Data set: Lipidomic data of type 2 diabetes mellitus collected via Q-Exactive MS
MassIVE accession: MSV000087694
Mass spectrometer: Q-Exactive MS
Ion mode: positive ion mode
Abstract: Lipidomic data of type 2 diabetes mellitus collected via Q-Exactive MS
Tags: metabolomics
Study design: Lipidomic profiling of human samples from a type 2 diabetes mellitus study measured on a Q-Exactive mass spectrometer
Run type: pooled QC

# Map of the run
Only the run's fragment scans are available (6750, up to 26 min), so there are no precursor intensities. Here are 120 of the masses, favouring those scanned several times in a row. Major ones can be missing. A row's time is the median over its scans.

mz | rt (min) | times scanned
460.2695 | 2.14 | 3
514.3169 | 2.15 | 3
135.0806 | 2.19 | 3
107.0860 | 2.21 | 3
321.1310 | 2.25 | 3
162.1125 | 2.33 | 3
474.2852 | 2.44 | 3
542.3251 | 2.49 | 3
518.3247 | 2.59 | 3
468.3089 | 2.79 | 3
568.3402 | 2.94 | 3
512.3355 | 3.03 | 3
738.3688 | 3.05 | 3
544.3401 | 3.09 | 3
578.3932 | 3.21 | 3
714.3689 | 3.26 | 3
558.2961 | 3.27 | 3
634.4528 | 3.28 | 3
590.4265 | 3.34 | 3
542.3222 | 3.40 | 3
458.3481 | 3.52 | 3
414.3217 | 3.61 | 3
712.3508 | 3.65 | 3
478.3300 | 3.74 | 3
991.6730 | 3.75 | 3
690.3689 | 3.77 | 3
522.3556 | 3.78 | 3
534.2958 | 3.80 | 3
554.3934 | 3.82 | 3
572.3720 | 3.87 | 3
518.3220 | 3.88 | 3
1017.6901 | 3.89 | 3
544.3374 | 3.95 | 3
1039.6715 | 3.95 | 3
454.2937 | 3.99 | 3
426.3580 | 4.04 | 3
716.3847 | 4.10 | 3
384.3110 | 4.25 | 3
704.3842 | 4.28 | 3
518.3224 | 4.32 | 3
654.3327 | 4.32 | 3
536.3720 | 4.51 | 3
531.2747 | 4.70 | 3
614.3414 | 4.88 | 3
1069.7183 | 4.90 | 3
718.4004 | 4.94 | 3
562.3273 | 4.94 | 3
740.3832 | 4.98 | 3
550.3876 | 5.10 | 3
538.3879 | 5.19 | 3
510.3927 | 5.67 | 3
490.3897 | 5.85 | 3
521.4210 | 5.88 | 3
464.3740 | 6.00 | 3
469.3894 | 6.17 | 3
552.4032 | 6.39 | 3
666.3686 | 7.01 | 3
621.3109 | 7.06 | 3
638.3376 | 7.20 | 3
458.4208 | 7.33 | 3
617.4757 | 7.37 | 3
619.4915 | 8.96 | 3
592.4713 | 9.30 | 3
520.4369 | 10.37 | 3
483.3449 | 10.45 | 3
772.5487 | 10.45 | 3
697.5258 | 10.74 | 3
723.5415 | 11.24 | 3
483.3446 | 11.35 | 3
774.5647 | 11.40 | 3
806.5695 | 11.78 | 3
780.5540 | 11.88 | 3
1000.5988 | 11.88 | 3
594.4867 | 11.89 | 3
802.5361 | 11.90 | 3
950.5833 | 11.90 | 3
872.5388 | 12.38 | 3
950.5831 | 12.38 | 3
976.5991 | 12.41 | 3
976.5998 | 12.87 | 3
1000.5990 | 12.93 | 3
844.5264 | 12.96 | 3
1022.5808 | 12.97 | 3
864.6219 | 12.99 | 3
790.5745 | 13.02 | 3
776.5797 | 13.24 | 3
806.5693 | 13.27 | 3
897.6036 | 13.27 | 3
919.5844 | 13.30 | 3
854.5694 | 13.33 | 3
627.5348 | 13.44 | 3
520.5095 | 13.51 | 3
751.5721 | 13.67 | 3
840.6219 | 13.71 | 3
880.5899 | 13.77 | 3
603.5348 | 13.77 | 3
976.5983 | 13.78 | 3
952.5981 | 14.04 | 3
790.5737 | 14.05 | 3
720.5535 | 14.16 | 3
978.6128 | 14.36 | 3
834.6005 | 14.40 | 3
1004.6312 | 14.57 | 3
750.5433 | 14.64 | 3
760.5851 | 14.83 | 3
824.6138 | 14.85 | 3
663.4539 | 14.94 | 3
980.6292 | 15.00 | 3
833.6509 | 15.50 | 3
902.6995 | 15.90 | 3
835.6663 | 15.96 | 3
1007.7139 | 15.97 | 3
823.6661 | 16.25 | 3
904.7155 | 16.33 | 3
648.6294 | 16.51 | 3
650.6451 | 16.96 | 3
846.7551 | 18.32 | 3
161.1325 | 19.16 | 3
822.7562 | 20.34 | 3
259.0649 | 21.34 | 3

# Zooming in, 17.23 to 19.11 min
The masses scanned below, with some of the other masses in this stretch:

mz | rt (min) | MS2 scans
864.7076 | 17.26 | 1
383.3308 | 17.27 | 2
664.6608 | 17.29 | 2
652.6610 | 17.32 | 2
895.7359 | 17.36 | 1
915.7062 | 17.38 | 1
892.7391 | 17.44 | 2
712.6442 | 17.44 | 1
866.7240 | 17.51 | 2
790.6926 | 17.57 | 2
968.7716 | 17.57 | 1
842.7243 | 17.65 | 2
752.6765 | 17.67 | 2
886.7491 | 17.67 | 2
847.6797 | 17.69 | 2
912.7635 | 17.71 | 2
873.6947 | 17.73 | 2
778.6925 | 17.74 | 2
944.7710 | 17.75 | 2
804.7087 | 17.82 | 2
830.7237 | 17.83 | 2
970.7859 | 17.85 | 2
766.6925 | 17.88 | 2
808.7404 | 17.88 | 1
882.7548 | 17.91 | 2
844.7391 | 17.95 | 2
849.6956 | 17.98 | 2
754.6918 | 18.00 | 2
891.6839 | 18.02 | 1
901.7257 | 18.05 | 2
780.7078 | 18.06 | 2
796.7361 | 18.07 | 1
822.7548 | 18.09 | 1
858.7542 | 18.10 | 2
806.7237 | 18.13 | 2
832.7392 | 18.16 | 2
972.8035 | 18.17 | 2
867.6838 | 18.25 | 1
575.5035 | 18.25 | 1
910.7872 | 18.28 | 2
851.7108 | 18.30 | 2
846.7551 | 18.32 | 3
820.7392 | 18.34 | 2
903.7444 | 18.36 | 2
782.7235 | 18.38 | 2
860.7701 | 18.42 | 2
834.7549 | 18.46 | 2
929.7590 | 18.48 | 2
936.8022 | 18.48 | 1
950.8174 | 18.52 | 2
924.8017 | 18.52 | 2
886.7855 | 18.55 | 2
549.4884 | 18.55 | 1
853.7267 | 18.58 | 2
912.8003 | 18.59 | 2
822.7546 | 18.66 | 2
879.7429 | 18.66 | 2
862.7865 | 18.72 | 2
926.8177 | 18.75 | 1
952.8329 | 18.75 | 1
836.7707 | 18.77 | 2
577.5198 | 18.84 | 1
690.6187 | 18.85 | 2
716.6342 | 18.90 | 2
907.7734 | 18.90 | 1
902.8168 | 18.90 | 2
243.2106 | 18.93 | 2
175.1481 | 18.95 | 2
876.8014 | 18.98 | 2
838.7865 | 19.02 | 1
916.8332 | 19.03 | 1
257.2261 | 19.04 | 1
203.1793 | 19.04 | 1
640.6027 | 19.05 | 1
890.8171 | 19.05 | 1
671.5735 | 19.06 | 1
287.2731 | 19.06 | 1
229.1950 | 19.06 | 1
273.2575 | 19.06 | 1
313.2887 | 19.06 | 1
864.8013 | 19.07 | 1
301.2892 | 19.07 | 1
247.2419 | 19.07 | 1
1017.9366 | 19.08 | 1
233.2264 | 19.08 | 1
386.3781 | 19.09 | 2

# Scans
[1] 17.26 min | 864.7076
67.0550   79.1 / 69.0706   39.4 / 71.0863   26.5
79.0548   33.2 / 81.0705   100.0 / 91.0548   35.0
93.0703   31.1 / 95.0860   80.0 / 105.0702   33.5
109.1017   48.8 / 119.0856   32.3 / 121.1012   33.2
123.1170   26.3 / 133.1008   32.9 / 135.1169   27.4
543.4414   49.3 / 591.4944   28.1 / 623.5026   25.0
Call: Level 3: TG 52:8 | C55H90O6 | [M+NH4]+.
Assigned peaks:
  67.0550 C5H7+
  69.0706 C5H9+
  71.0863 C5H11+
  79.0548 C6H7+
  81.0705 C6H9+
  91.0548 C7H7+
  93.0703 C7H9+
  95.0860 C7H11+
  105.0702 C8H9+
  109.1017 C8H13+
  119.0856 C9H11+
  121.1012 C9H13+
  123.1170 C9H15+
  133.1008 C10H13+
  135.1169 C10H15+
  543.4414 C35H59O4+

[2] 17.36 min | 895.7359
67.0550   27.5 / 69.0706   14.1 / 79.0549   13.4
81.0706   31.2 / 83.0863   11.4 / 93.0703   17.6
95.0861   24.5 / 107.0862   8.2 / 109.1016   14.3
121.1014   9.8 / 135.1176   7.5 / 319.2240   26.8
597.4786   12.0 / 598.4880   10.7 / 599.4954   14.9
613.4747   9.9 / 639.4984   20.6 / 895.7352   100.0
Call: Ion formula probably C55H100NaO7+.
Assigned peaks:
  67.0550 C5H7+
  69.0706 C5H9+
  79.0549 C6H7+
  81.0706 C6H9+
  83.0863 C6H11+
  93.0703 C7H9+
  95.0861 C7H11+
  107.0862 C8H11+
  109.1016 C8H13+
  121.1014 C9H13+
  135.1176 C10H15+
  639.4984 C39H68NaO5+
  895.7352 C55H100NaO7+ precursor

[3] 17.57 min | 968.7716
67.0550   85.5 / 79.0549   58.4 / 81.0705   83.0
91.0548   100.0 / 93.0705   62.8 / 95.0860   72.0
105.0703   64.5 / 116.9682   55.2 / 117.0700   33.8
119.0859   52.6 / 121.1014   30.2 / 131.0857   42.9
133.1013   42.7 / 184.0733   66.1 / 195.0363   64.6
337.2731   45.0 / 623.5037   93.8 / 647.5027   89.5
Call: Precursor ion composition C63H102NO6+; no structure assigned.
Assigned peaks:
  67.0550 C5H7+
  79.0549 C6H7+
  81.0705 C6H9+
  91.0548 C7H7+
  93.0705 C7H9+
  95.0860 C7H11+
  105.0703 C8H9+
  117.0700 C9H9+
  119.0859 C9H11+
  121.1014 C9H13+
  131.0857 C10H11+
  133.1013 C10H13+
  623.5037 C41H67O4+

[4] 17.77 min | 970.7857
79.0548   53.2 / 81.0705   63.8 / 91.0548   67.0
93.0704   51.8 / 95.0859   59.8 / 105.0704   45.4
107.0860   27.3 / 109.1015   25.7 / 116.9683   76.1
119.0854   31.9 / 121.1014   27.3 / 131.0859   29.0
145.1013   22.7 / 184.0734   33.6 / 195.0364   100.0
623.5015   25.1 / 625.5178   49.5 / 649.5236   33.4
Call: Formula only (level 4): ion C63H104NO6+; adduct uncertain.
Assigned peaks:
  79.0548 C6H7+
  81.0705 C6H9+
  91.0548 C7H7+
  93.0704 C7H9+
  95.0859 C7H11+
  105.0704 C8H9+
  107.0860 C8H11+
  109.1015 C8H13+
  119.0854 C9H11+
  121.1014 C9H13+
  131.0859 C10H11+
  145.1013 C11H13+

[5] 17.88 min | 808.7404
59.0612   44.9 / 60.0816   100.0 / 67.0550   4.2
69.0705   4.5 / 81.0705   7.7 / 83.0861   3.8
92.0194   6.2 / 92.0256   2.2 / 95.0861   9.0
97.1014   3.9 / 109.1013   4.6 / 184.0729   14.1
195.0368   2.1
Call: The ion is C50H98NO6+. Estimated probability 0.92. Class: Glycerolipids.
Assigned peaks:
  67.0550 C5H7+
  69.0705 C5H9+
  81.0705 C6H9+
  95.0861 C7H11+
  109.1013 C8H13+

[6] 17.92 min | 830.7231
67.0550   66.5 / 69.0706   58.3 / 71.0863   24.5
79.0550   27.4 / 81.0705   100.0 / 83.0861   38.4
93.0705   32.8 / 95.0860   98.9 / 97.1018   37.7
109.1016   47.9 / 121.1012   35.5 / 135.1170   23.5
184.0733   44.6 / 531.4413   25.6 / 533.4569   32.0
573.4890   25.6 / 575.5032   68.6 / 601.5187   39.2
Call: triacylglycerol; TG 49:4; C52H92O6; [M+NH4]+.
Assigned peaks:
  67.0550 C5H7+
  69.0706 C5H9+
  71.0863 C5H11+
  79.0550 C6H7+
  81.0705 C6H9+
  83.0861 C6H11+
  93.0705 C7H9+
  95.0860 C7H11+
  97.1018 C7H13+
  109.1016 C8H13+
  121.1012 C9H13+
  135.1170 C10H15+
  531.4413 C34H59O4+
  533.4569 C34H61O4+
  573.4890 C37H65O4+

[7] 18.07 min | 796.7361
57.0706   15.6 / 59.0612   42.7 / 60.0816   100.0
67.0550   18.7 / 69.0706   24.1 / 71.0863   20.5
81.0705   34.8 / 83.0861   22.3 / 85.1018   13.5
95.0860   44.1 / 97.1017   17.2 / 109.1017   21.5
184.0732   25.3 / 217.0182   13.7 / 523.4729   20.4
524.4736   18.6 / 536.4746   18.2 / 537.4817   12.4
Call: The ion is C49H98NO6+. Estimated probability 0.99. Class: Glycerolipids.
Assigned peaks:
  57.0706 C4H9+
  67.0550 C5H7+
  69.0706 C5H9+
  71.0863 C5H11+
  81.0705 C6H9+
  83.0861 C6H11+
  85.1018 C6H13+
  95.0860 C7H11+
  97.1017 C7H13+
  109.1017 C8H13+
  523.4729 C33H63O4+

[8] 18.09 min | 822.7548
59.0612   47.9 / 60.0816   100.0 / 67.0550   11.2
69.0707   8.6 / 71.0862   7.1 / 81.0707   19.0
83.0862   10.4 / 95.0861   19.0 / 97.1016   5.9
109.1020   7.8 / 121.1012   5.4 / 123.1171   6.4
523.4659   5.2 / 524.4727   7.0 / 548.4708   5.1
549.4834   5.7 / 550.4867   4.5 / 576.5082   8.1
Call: The ion is C51H100NO6+. Estimated probability 0.98. Class: Glycerolipids.
Assigned peaks:
  67.0550 C5H7+
  69.0707 C5H9+
  71.0862 C5H11+
  81.0707 C6H9+
  83.0862 C6H11+
  95.0861 C7H11+
  97.1016 C7H13+
  109.1020 C8H13+
  121.1012 C9H13+
  123.1171 C9H15+
  550.4867 C34H64NO4+

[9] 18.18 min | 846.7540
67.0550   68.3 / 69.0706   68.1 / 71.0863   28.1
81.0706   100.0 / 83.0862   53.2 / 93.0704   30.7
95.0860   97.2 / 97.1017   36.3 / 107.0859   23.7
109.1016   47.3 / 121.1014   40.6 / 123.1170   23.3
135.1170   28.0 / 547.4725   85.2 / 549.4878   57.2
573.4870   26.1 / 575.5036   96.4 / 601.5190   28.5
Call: Lipid: TG 50:3 (C53H96O6, [M+NH4]+).
Assigned peaks:
  67.0550 C5H7+
  69.0706 C5H9+
  71.0863 C5H11+
  81.0706 C6H9+
  83.0862 C6H11+
  93.0704 C7H9+
  95.0860 C7H11+
  97.1017 C7H13+
  107.0859 C8H11+
  109.1016 C8H13+
  121.1014 C9H13+
  123.1170 C9H15+
  135.1170 C10H15+
  547.4725 C35H63O4+

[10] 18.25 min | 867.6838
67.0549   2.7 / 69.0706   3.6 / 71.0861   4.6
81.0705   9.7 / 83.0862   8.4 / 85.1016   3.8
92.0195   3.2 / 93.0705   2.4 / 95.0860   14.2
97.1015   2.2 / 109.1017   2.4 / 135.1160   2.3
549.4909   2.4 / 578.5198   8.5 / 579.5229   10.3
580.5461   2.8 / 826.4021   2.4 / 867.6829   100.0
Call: Elutes with scan 9, and together they fit one molecule, C53H96O6, as [M+NH4]+ there and [M+K]+ here. The ion is then C53H96KO6+.
Assigned peaks:
  67.0549 C5H7+
  69.0706 C5H9+
  71.0861 C5H11+
  81.0705 C6H9+
  83.0862 C6H11+
  85.1016 C6H13+
  93.0705 C7H9+
  95.0860 C7H11+
  97.1015 C7H13+
  109.1017 C8H13+
  549.4909 C35H65O4+
  578.5198 C39H71K+•
  867.6829 C53H96KO6+ precursor

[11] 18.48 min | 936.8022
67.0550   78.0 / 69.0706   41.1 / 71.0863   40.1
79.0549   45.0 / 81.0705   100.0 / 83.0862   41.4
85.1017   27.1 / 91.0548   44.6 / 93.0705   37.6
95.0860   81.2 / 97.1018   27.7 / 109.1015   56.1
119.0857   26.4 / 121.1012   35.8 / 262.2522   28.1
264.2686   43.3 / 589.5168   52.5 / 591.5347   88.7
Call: The ion is C60H106NO6+. Estimated probability 0.91. Class: Glycerolipids.
Assigned peaks:
  67.0550 C5H7+
  69.0706 C5H9+
  71.0863 C5H11+
  79.0549 C6H7+
  81.0705 C6H9+
  83.0862 C6H11+
  85.1017 C6H13+
  91.0548 C7H7+
  93.0705 C7H9+
  95.0860 C7H11+
  97.1018 C7H13+
  109.1015 C8H13+
  119.0857 C9H11+
  121.1012 C9H13+
  264.2686 C18H34N+

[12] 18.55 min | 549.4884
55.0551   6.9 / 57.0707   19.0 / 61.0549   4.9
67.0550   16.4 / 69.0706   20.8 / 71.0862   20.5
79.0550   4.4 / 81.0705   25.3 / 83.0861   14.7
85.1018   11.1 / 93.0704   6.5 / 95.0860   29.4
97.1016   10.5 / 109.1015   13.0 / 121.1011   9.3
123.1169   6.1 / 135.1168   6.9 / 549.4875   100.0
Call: The ion is C35H65O4+. Estimated probability 1.00. Class: Glycerolipids.
Assigned peaks:
  55.0551 C4H7+
  57.0707 C4H9+
  67.0550 C5H7+
  69.0706 C5H9+
  71.0862 C5H11+
  79.0550 C6H7+
  81.0705 C6H9+
  83.0861 C6H11+
  85.1018 C6H13+
  93.0704 C7H9+
  95.0860 C7H11+
  97.1016 C7H13+
  109.1015 C8H13+
  121.1011 C9H13+
  123.1169 C9H15+
  135.1168 C10H15+
  549.4875 C35H65O4+ precursor

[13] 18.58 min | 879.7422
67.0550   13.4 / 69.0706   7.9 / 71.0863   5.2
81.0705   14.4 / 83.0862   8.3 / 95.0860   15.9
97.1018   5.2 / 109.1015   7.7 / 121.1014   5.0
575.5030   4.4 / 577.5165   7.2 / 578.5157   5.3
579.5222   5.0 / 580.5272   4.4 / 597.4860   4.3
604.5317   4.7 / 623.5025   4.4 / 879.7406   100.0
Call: Likely formula C55H100O6 ([M+Na]+, ion C55H100NaO6+). Estimated probability 0.92. Class: Glycerolipids.
Assigned peaks:
  67.0550 C5H7+
  69.0706 C5H9+
  71.0863 C5H11+
  81.0705 C6H9+
  83.0862 C6H11+
  95.0860 C7H11+
  97.1018 C7H13+
  109.1015 C8H13+
  121.1014 C9H13+
  575.5030 C35H68NaO4+
  597.4860 C37H66NaO4+
  623.5025 C39H68NaO4+
  879.7406 C55H100NaO6+ precursor

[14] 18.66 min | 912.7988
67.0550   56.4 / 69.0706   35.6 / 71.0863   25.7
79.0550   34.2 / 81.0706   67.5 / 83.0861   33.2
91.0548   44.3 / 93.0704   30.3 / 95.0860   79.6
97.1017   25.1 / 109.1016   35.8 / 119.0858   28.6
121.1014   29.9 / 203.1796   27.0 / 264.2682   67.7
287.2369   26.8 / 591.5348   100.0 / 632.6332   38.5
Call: [M+NH4]+ of TG 55:5, C58H102O6 (rule-based lipid annotation).
Assigned peaks:
  67.0550 C5H7+
  69.0706 C5H9+
  71.0863 C5H11+
  79.0550 C6H7+
  81.0706 C6H9+
  83.0861 C6H11+
  91.0548 C7H7+
  93.0704 C7H9+
  95.0860 C7H11+
  97.1017 C7H13+
  109.1016 C8H13+
  119.0858 C9H11+
  121.1014 C9H13+
  203.1796 C15H23+

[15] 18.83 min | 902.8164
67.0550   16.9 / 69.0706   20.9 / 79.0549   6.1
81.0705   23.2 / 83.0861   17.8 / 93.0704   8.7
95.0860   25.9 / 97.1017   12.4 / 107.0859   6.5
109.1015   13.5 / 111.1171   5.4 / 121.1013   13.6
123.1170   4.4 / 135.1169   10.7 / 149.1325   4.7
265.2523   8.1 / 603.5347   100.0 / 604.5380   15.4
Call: [M+NH4]+ of TG 54:3, C57H104O6 (rule-based lipid annotation).
Assigned peaks:
  67.0550 C5H7+
  69.0706 C5H9+
  79.0549 C6H7+
  81.0705 C6H9+
  83.0861 C6H11+
  93.0704 C7H9+
  95.0860 C7H11+
  97.1017 C7H13+
  107.0859 C8H11+
  109.1015 C8H13+
  111.1171 C8H15+
  121.1013 C9H13+
  123.1170 C9H15+
  135.1169 C10H15+
  149.1325 C11H17+

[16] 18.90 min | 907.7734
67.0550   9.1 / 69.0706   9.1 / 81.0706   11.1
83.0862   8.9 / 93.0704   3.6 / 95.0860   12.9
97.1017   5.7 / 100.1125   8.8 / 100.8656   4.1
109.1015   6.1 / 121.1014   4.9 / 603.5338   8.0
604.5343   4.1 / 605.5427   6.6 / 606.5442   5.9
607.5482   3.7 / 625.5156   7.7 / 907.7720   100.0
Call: Comes out with scan 15, and the two masses fit one molecule, C57H104O6, as [M+NH4]+ there and [M+Na]+ here. So this ion is probably C57H104NaO6+.
Assigned peaks:
  67.0550 C5H7+
  69.0706 C5H9+
  81.0706 C6H9+
  83.0862 C6H11+
  93.0704 C7H9+
  95.0860 C7H11+
  97.1017 C7H13+
  109.1015 C8H13+
  121.1014 C9H13+
  603.5338 C37H72NaO4+
  607.5482 C42H71O2+
  907.7720 C57H104NaO6+ precursor

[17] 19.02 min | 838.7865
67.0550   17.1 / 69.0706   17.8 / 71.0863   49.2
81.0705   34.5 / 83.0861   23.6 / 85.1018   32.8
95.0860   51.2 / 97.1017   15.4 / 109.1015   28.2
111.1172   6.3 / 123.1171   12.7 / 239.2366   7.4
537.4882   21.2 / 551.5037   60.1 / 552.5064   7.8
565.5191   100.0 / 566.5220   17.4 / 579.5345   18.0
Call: [M+NH4]+ of TG 49:0, C52H100O6 (rule-based lipid annotation).
Assigned peaks:
  67.0550 C5H7+
  69.0706 C5H9+
  71.0863 C5H11+
  81.0705 C6H9+
  83.0861 C6H11+
  85.1018 C6H13+
  95.0860 C7H11+
  97.1017 C7H13+
  109.1015 C8H13+
  111.1172 C8H15+
  123.1171 C9H15+
  537.4882 C34H65O4+
  551.5037 C35H67O4+

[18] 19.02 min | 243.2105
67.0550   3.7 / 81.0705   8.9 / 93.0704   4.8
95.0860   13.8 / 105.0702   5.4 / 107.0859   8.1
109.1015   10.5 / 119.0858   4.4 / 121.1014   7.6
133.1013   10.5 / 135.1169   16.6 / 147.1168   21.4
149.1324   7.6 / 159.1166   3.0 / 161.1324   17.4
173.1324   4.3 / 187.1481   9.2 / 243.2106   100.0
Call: The ion is C18H27+. Estimated probability 1.00.
Assigned peaks:
  67.0550 C5H7+
  81.0705 C6H9+
  93.0704 C7H9+
  95.0860 C7H11+
  105.0702 C8H9+
  107.0859 C8H11+
  109.1015 C8H13+
  119.0858 C9H11+
  121.1014 C9H13+
  133.1013 C10H13+
  135.1169 C10H15+
  147.1168 C11H15+
  149.1324 C11H17+
  159.1166 C12H15+
  161.1324 C12H17+
  173.1324 C13H17+
  187.1481 C14H19+
  243.2106 C18H27+ precursor

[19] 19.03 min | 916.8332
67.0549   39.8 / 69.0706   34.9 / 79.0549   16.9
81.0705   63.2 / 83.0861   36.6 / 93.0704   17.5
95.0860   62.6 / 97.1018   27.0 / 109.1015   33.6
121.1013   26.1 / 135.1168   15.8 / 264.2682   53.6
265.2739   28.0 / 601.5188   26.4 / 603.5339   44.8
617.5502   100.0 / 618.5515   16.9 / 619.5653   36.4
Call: triacylglycerol; TG 55:3; C58H106O6; [M+NH4]+.
Assigned peaks:
  67.0549 C5H7+
  69.0706 C5H9+
  79.0549 C6H7+
  81.0705 C6H9+
  83.0861 C6H11+
  93.0704 C7H9+
  95.0860 C7H11+
  97.1018 C7H13+
  109.1015 C8H13+
  121.1013 C9H13+
  135.1168 C10H15+

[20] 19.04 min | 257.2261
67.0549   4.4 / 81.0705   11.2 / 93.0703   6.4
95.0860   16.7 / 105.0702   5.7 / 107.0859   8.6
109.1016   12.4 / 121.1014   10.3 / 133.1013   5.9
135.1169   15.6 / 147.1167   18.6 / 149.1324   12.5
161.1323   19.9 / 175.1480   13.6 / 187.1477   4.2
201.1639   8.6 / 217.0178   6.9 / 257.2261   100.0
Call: The ion is C19H29+. Estimated probability 1.00. Class: Steroids and steroid derivatives.
Assigned peaks:
  67.0549 C5H7+
  81.0705 C6H9+
  93.0703 C7H9+
  95.0860 C7H11+
  105.0702 C8H9+
  107.0859 C8H11+
  109.1016 C8H13+
  121.1014 C9H13+
  133.1013 C10H13+
  135.1169 C10H15+
  147.1167 C11H15+
  149.1324 C11H17+
  161.1323 C12H17+
  175.1480 C13H19+
  201.1639 C15H21+
  257.2261 C19H29+ precursor
Chance of each structure:
  Androstane-3,17-diol, CC12CCC3C(CCC4CC(O)CCC43C)C1CCC2O as [M+H-2H2O]+ 0.17
  CC12CCCC1C1CC=C3CC(O)CCC3(C)C1CC2 as [M+H-H2O]+ 0.09
  CC12CCCC=C1CCC1C2CCC2(C)C(O)CCC12 as [M+H-H2O]+ 0.09
  not listed 0.65

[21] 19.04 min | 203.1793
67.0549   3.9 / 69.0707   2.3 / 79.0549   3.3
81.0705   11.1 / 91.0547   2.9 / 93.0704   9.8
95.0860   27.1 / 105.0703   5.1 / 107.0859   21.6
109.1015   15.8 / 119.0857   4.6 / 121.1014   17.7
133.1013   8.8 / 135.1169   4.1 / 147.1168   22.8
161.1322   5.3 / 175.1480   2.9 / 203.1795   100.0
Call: The ion is C15H23+. Estimated probability 1.00.
Assigned peaks:
  67.0549 C5H7+
  69.0707 C5H9+
  79.0549 C6H7+
  81.0705 C6H9+
  91.0547 C7H7+
  93.0704 C7H9+
  95.0860 C7H11+
  105.0703 C8H9+
  107.0859 C8H11+
  109.1015 C8H13+
  119.0857 C9H11+
  121.1014 C9H13+
  133.1013 C10H13+
  135.1169 C10H15+
  147.1168 C11H15+
  161.1322 C12H17+
  175.1480 C13H19+
  203.1795 C15H23+ precursor

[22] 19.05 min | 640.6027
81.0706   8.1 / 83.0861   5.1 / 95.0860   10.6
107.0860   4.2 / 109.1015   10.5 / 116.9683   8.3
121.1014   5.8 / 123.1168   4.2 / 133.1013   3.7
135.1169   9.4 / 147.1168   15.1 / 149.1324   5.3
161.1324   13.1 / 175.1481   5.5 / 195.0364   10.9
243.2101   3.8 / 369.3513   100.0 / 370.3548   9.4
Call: CE 16:1, C43H74O2, [M+NH4]+; cholesteryl ester by its class-specific fragments.
Assigned peaks:
  81.0706 C6H9+
  83.0861 C6H11+
  95.0860 C7H11+
  107.0860 C8H11+
  109.1015 C8H13+
  121.1014 C9H13+
  123.1168 C9H15+
  135.1169 C10H15+
  147.1168 C11H15+
  149.1324 C11H17+
  161.1324 C12H17+
  175.1481 C13H19+

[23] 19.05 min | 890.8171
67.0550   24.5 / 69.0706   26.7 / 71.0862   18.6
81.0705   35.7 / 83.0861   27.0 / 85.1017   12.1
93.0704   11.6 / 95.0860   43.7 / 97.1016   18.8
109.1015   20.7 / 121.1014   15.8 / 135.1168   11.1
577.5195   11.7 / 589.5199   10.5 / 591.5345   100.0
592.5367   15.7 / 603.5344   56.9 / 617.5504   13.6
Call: [M+NH4]+ of TG 53:2, C56H104O6 (rule-based lipid annotation).
Assigned peaks:
  67.0550 C5H7+
  69.0706 C5H9+
  71.0862 C5H11+
  81.0705 C6H9+
  83.0861 C6H11+
  85.1017 C6H13+
  93.0704 C7H9+
  95.0860 C7H11+
  97.1016 C7H13+
  109.1015 C8H13+
  121.1014 C9H13+
  135.1168 C10H15+
  577.5195 C37H69O4+
  589.5199 C38H69O4+

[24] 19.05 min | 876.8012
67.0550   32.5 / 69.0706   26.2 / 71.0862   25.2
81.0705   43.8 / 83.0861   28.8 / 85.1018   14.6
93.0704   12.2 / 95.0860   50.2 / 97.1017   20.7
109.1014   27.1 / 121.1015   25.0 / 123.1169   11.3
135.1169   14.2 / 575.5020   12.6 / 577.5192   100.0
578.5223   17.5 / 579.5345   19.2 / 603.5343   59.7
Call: [M+NH4]+ of TG 52:2, C55H102O6 (rule-based lipid annotation). Sum composition; the individual chains are not resolved.
Assigned peaks:
  67.0550 C5H7+
  69.0706 C5H9+
  71.0862 C5H11+
  81.0705 C6H9+
  83.0861 C6H11+
  85.1018 C6H13+
  93.0704 C7H9+
  95.0860 C7H11+
  97.1017 C7H13+
  109.1014 C8H13+
  121.1015 C9H13+
  123.1169 C9H15+
  135.1169 C10H15+

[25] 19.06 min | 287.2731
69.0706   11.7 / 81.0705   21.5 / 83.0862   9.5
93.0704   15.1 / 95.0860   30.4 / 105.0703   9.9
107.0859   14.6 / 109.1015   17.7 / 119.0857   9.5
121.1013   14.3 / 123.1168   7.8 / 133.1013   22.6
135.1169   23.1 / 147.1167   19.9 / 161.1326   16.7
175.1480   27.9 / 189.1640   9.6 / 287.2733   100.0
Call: The ion is C21H35+. Estimated probability 0.99.
Assigned peaks:
  69.0706 C5H9+
  81.0705 C6H9+
  83.0862 C6H11+
  93.0704 C7H9+
  95.0860 C7H11+
  105.0703 C8H9+
  107.0859 C8H11+
  109.1015 C8H13+
  119.0857 C9H11+
  121.1013 C9H13+
  123.1168 C9H15+
  133.1013 C10H13+
  135.1169 C10H15+
  147.1167 C11H15+
  161.1326 C12H17+
  175.1480 C13H19+
  189.1640 C14H21+
  287.2733 C21H35+ precursor

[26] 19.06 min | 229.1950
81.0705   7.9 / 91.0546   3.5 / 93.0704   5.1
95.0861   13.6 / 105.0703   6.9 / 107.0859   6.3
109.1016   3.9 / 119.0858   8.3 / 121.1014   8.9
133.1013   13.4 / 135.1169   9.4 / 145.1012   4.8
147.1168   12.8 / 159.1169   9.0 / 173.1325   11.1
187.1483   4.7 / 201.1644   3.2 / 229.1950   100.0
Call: The ion is C17H25+. Estimated probability 0.99.
Assigned peaks:
  81.0705 C6H9+
  91.0546 C7H7+
  93.0704 C7H9+
  95.0861 C7H11+
  105.0703 C8H9+
  107.0859 C8H11+
  109.1016 C8H13+
  119.0858 C9H11+
  121.1014 C9H13+
  133.1013 C10H13+
  135.1169 C10H15+
  145.1012 C11H13+
  147.1168 C11H15+
  159.1169 C12H15+
  173.1325 C13H17+
  187.1483 C14H19+
  201.1644 C15H21+
  229.1950 C17H25+ precursor

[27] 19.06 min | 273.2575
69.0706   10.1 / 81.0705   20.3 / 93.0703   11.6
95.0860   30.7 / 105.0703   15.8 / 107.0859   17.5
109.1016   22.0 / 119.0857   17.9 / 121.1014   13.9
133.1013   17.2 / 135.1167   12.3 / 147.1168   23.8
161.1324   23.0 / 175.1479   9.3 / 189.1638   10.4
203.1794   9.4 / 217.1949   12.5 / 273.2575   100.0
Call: The ion is C20H33+. Estimated probability 1.00.
Assigned peaks:
  69.0706 C5H9+
  81.0705 C6H9+
  93.0703 C7H9+
  95.0860 C7H11+
  105.0703 C8H9+
  107.0859 C8H11+
  109.1016 C8H13+
  119.0857 C9H11+
  121.1014 C9H13+
  133.1013 C10H13+
  135.1167 C10H15+
  147.1168 C11H15+
  161.1324 C12H17+
  175.1479 C13H19+
  189.1638 C14H21+
  203.1794 C15H23+
  217.1949 C16H25+
  273.2575 C20H33+ precursor

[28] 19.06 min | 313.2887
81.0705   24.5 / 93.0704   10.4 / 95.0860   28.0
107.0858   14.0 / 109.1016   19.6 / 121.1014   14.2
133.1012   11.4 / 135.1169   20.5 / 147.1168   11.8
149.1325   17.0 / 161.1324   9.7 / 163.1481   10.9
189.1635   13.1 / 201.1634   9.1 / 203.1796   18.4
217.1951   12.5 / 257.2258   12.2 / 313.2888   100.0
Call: The ion is C23H37+. Estimated probability 0.90.
Assigned peaks:
  81.0705 C6H9+
  93.0704 C7H9+
  95.0860 C7H11+
  107.0858 C8H11+
  109.1016 C8H13+
  121.1014 C9H13+
  133.1012 C10H13+
  135.1169 C10H15+
  147.1168 C11H15+
  149.1325 C11H17+
  161.1324 C12H17+
  163.1481 C12H19+
  189.1635 C14H21+
  203.1796 C15H23+
  217.1951 C16H25+
  313.2888 C23H37+ precursor

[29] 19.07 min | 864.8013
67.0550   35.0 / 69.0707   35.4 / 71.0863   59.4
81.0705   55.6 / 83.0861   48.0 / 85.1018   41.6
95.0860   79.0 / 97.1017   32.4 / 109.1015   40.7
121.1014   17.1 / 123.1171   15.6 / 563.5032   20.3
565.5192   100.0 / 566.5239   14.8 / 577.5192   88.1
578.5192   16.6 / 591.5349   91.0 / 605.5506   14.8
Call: Level 3: TG 51:1 | C54H102O6 | [M+NH4]+.
Assigned peaks:
  67.0550 C5H7+
  69.0707 C5H9+
  71.0863 C5H11+
  81.0705 C6H9+
  83.0861 C6H11+
  85.1018 C6H13+
  95.0860 C7H11+
  97.1017 C7H13+
  109.1015 C8H13+
  121.1014 C9H13+
  123.1171 C9H15+

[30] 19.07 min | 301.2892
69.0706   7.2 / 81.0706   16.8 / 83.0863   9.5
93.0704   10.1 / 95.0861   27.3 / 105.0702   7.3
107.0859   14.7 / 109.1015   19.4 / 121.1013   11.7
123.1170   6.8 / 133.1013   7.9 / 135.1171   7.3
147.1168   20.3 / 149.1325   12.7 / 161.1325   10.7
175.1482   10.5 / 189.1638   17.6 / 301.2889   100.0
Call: The ion is C22H37+. Estimated probability 0.97.
Assigned peaks:
  69.0706 C5H9+
  81.0706 C6H9+
  83.0863 C6H11+
  93.0704 C7H9+
  95.0861 C7H11+
  105.0702 C8H9+
  107.0859 C8H11+
  109.1015 C8H13+
  121.1013 C9H13+
  123.1170 C9H15+
  133.1013 C10H13+
  135.1171 C10H15+
  147.1168 C11H15+
  149.1325 C11H17+
  161.1325 C12H17+
  175.1482 C13H19+
  189.1638 C14H21+
  301.2889 C22H37+ precursor

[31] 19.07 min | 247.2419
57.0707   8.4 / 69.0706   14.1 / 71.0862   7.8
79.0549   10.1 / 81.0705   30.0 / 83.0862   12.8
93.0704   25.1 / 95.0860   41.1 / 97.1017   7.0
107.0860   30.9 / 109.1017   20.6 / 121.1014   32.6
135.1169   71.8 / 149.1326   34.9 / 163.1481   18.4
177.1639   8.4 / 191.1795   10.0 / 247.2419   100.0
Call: The ion is C18H31+. Estimated probability 1.00.
Assigned peaks:
  57.0707 C4H9+
  69.0706 C5H9+
  71.0862 C5H11+
  79.0549 C6H7+
  81.0705 C6H9+
  83.0862 C6H11+
  93.0704 C7H9+
  95.0860 C7H11+
  97.1017 C7H13+
  107.0860 C8H11+
  109.1017 C8H13+
  121.1014 C9H13+
  135.1169 C10H15+
  149.1326 C11H17+
  163.1481 C12H19+
  177.1639 C13H21+
  191.1795 C14H23+
  247.2419 C18H31+ precursor

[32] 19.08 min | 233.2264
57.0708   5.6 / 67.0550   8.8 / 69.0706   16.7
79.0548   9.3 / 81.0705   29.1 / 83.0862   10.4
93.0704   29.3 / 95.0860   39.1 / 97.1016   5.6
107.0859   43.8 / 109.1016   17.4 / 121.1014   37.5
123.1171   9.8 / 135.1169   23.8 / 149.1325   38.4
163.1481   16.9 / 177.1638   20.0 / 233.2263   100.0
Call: The ion is C17H29+. Estimated probability 1.00.
Assigned peaks:
  57.0708 C4H9+
  67.0550 C5H7+
  69.0706 C5H9+
  79.0548 C6H7+
  81.0705 C6H9+
  83.0862 C6H11+
  93.0704 C7H9+
  95.0860 C7H11+
  97.1016 C7H13+
  107.0859 C8H11+
  109.1016 C8H13+
  121.1014 C9H13+
  123.1171 C9H15+
  135.1169 C10H15+
  149.1325 C11H17+
  163.1481 C12H19+
  177.1638 C13H21+
  233.2263 C17H29+ precursor

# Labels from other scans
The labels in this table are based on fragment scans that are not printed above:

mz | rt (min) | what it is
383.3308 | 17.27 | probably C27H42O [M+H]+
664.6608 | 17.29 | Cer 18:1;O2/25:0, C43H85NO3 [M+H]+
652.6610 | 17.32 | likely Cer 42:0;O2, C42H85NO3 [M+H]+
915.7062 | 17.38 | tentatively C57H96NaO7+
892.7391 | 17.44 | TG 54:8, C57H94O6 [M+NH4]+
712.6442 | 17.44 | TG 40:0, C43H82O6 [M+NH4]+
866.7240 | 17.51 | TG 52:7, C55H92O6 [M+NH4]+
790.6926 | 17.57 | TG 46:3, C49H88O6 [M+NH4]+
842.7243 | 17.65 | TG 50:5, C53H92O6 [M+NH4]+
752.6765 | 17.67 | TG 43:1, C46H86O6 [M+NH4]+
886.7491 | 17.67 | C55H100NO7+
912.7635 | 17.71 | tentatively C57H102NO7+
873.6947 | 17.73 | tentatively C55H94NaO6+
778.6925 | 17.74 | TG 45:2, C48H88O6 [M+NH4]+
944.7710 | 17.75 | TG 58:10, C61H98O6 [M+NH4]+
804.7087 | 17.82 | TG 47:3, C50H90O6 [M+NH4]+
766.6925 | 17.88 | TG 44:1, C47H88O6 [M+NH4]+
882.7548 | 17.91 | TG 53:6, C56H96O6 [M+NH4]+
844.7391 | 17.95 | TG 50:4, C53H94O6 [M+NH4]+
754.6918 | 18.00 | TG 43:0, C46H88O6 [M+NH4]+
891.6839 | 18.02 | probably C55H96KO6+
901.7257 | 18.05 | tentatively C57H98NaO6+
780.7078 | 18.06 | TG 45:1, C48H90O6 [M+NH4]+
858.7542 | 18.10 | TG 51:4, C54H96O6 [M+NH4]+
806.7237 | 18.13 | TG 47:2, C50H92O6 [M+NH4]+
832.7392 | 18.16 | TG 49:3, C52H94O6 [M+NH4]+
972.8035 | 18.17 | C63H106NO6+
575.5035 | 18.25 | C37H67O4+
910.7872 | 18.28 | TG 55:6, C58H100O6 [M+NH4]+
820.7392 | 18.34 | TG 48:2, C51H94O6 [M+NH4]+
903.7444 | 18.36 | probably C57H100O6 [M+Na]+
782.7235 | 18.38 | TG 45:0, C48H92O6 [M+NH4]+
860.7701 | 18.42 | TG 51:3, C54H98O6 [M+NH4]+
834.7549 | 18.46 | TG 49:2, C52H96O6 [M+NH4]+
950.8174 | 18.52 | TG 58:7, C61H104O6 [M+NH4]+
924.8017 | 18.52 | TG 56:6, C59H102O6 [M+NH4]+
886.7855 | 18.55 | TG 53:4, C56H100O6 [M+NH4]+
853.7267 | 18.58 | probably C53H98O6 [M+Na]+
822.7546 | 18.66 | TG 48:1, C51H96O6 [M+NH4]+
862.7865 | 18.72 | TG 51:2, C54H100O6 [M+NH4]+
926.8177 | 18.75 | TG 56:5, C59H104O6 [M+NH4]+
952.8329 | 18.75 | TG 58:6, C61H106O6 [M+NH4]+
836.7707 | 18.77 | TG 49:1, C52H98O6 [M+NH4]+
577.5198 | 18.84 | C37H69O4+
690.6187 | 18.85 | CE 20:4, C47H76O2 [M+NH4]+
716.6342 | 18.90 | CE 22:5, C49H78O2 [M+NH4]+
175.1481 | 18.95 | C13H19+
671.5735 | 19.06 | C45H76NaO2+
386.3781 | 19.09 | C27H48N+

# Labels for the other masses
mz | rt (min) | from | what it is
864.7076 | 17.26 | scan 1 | TG 52:8, C55H90O6 [M+NH4]+
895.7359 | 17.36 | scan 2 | tentatively C55H100NaO7+
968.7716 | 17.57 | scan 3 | C63H102NO6+
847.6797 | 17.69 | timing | probably [M+Na]+ of the molecule that gives 842.7243 (TG 50:5)
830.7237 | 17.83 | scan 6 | TG 49:4, C52H92O6 [M+NH4]+
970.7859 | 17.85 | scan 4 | C63H104NO6+
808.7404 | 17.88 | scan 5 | C50H98NO6+
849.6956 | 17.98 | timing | probably [M+Na]+ of the molecule that gives 844.7391 (TG 50:4)
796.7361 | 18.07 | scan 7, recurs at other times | C49H98NO6+ (perhaps background, or a peak's tail)
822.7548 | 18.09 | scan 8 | C51H100NO6+
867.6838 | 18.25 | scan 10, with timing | probably [M+K]+ of the molecule that gives 846.7551 (TG 50:3)
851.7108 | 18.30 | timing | probably [M+Na]+ of the molecule that gives 846.7551 (TG 50:3)
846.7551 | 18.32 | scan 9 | TG 50:3, C53H96O6 [M+NH4]+
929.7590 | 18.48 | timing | probably [M+Na]+ of the molecule that gives 924.8017 (TG 56:6)
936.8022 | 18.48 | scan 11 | C60H106NO6+
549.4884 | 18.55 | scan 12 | C35H65O4+
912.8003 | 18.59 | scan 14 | TG 55:5, C58H102O6 [M+NH4]+
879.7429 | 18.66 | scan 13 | probably C55H100O6 [M+Na]+
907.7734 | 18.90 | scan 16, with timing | probably [M+Na]+ of the molecule that gives 902.8168 (TG 54:3)
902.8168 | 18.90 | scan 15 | TG 54:3, C57H104O6 [M+NH4]+
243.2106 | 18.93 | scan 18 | C18H27+
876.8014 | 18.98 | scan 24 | TG 52:2, C55H102O6 [M+NH4]+
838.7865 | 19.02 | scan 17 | TG 49:0, C52H100O6 [M+NH4]+
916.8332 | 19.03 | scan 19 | TG 55:3, C58H106O6 [M+NH4]+
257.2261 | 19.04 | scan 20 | C19H29+
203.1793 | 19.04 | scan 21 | C15H23+
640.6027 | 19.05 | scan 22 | CE 16:1, C43H74O2 [M+NH4]+
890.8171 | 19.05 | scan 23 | TG 53:2, C56H104O6 [M+NH4]+
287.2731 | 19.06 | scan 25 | C21H35+
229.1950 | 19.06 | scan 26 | C17H25+
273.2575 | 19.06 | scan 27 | C20H33+
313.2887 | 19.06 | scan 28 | C23H37+
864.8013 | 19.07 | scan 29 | TG 51:1, C54H102O6 [M+NH4]+
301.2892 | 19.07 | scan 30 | C22H37+
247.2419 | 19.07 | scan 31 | C18H31+
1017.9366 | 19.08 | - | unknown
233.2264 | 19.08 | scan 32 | C17H29+

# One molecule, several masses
- At 17.65 min, 2 masses probably come from one molecule, TG 50:5 (C53H92O6): 842.7243 [M+NH4]+ and 847.6797 [M+Na]+.
- At 17.95 min, 2 masses probably come from one molecule, TG 50:4 (C53H94O6): 844.7391 [M+NH4]+ and 849.6956 [M+Na]+.
- At 18.32 min, 3 masses probably come from one molecule, TG 50:3 (C53H96O6): 846.7551 [M+NH4]+, 851.7108 [M+Na]+ and 867.6838 [M+K]+.
- At 18.52 min, 2 masses probably come from one molecule, TG 56:6 (C59H102O6): 924.8017 [M+NH4]+ and 929.7590 [M+Na]+.
- At 18.90 min, 2 masses probably come from one molecule, TG 54:3 (C57H104O6): 902.8168 [M+NH4]+ and 907.7734 [M+Na]+.